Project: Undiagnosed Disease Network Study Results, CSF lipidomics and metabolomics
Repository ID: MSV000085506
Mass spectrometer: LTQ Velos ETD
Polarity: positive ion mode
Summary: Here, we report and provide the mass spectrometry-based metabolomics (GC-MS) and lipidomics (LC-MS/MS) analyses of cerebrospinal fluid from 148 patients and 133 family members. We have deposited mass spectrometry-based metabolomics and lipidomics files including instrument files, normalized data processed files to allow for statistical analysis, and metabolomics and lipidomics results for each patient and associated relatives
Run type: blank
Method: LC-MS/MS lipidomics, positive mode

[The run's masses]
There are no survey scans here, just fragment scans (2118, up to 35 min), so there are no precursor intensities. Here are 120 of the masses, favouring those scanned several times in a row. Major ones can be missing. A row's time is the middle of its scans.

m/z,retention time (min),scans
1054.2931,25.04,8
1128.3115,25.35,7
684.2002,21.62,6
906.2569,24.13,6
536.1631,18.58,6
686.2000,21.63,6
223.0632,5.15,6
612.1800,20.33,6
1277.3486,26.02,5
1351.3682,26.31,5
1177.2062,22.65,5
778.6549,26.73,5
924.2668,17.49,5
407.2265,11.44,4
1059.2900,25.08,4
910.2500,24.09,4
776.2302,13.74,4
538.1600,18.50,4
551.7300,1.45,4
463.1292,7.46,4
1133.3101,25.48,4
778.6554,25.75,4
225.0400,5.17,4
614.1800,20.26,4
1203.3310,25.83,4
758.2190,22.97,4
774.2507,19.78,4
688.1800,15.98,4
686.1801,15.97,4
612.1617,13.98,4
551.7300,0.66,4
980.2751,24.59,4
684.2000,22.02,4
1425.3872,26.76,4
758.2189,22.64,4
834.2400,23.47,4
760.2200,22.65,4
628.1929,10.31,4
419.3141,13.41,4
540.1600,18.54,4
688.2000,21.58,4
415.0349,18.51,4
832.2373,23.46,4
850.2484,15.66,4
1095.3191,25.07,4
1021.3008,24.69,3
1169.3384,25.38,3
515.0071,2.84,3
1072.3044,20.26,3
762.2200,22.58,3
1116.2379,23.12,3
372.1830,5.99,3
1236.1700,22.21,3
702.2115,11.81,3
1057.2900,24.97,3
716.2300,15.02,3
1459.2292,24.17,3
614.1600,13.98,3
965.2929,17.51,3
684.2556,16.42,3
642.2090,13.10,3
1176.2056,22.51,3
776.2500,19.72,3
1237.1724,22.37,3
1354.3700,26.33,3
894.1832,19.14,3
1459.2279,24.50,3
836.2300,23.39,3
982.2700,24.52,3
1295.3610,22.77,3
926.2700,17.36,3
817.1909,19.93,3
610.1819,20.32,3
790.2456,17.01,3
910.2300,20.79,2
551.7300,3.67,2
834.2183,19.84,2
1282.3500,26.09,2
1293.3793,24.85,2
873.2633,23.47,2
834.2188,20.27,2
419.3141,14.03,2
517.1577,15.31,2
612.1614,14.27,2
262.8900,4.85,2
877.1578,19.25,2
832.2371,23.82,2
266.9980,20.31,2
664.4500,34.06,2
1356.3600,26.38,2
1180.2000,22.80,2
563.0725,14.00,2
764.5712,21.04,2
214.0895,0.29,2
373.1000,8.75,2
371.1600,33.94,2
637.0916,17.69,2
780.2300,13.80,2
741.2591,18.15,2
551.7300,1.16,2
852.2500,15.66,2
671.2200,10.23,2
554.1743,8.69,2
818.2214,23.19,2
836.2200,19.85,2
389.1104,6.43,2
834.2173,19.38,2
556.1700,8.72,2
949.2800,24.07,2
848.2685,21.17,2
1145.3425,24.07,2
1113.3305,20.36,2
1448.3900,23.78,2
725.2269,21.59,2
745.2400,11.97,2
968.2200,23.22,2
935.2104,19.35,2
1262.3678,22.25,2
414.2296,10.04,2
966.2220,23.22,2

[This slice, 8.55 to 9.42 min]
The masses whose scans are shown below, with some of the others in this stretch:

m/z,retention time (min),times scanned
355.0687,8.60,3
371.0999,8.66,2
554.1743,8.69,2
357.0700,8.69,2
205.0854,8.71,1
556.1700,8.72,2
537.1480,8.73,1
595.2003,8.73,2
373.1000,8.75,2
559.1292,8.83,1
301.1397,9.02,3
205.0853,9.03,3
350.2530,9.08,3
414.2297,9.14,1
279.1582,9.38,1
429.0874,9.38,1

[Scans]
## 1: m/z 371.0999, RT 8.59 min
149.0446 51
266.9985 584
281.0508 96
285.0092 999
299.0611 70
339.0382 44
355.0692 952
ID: Likely siloxane background ion. A better scan would help confirm this. Estimated probability 0.93.

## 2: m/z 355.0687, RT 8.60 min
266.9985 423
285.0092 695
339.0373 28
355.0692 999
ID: Likely siloxane background ion. Estimated probability 0.95.

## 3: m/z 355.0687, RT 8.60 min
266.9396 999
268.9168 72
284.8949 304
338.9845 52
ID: Likely siloxane background ion. A better scan would help confirm this. Estimated probability 0.93.

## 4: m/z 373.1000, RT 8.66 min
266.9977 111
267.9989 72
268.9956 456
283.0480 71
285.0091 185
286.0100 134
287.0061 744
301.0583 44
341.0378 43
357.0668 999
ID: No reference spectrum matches. Candidate ion formulas, none certain: C22H17N2O2S+ 0.23.

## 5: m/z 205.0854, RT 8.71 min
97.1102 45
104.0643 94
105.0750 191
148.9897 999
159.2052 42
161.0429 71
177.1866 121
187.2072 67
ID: Tentative composition C12H13O3+. A better scan would help confirm this. Much of the strong signal is not assigned to this ion.

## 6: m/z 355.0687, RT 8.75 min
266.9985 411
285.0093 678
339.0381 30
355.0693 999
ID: Likely siloxane background ion. Estimated probability 0.95.

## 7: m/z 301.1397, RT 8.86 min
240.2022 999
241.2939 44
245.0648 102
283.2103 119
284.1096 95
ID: Tentative composition C16H22NaO4+. A better scan would help confirm this.

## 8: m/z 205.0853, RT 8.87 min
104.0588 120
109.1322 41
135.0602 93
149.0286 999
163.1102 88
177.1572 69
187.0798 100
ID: Tentative composition C12H13O3+. May be an in-source fragment. Much of the strong signal is not assigned to this ion.

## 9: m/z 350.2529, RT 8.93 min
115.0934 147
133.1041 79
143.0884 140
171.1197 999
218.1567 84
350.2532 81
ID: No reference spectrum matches. Candidate ion formulas, none certain: C21H36NOS+ 0.56. The first would be C21H35NOS as [M+H]+. If C21H36NOS+: fragment formulas: 218.1567 C11H24NOS+, 171.1197 C10H19S+, 143.0884 C8H15S+, 133.1041 C7H17S+.

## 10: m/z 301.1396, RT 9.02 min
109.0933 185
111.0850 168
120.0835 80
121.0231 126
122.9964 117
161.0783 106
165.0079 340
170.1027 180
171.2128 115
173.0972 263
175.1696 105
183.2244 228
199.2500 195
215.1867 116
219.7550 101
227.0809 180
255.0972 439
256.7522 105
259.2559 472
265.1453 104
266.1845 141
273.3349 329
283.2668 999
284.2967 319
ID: Composition C16H22NaO4+; not identified further. This ion alone may not settle the call.

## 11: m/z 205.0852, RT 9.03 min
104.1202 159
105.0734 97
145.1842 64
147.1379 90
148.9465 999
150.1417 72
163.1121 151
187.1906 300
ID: Tentative composition C12H13O3+. A better scan would help confirm this. Much of the strong signal is not assigned to this ion.

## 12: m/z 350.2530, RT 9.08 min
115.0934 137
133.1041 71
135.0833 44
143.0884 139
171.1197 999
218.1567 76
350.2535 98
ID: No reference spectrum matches. Candidate ion formulas, none certain: C21H36NOS+ 0.58. The first would be C21H35NOS as [M+H]+. If C21H36NOS+: fragments: 218.1567 C11H24NOS+, 171.1197 C10H19S+, 143.0884 C8H15S+, 135.0833 C6H15OS+, 133.1041 C7H17S+.

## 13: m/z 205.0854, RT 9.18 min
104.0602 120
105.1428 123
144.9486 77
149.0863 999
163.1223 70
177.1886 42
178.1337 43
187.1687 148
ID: Tentative composition C12H13O3+. A better scan would help confirm this. Much of the strong signal is not assigned to this ion.

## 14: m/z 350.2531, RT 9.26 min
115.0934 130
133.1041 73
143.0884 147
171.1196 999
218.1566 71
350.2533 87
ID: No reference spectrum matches. Candidate ion formulas, none certain: C21H36NOS+ 0.58. The first would be C21H35NOS as [M+H]+. If C21H36NOS+: peaks explained: 218.1566 C11H24NOS+, 171.1196 C10H19S+, 143.0884 C8H15S+, 133.1041 C7H17S+.

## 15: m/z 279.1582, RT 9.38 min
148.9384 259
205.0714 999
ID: Composition C16H23O4+; not identified further. A better scan would help confirm this. Much of the strong signal is not assigned to this ion.

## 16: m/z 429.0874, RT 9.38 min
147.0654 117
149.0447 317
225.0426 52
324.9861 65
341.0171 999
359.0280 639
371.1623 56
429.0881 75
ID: Likely siloxane background ion. Estimated probability 0.95.

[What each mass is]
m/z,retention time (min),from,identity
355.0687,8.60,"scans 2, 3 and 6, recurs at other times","probably a siloxane background ion (perhaps background, or a peak's tail)"
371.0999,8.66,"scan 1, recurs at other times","probably a siloxane background ion (perhaps background, or a peak's tail)"
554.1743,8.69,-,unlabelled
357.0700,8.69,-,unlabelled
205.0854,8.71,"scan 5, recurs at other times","tentatively C12H13O3+ (the spectrum may be mixed) (perhaps background, or a peak's tail)"
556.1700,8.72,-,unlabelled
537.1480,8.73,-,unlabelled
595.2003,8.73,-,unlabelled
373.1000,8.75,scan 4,unlabelled
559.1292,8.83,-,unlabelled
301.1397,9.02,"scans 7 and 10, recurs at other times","tentatively C16H22NaO4+ (perhaps background, or a peak's tail)"
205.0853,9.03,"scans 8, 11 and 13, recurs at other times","tentatively C12H13O3+ (the spectrum may be mixed) (perhaps background, or a peak's tail)"
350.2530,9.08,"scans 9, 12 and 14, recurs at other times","unlabelled (perhaps background, or a peak's tail)"
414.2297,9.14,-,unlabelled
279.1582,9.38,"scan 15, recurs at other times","probably C16H23O4+ (the spectrum may be mixed) (perhaps background, or a peak's tail)"
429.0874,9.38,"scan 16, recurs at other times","probably a siloxane background ion (perhaps background, or a peak's tail)"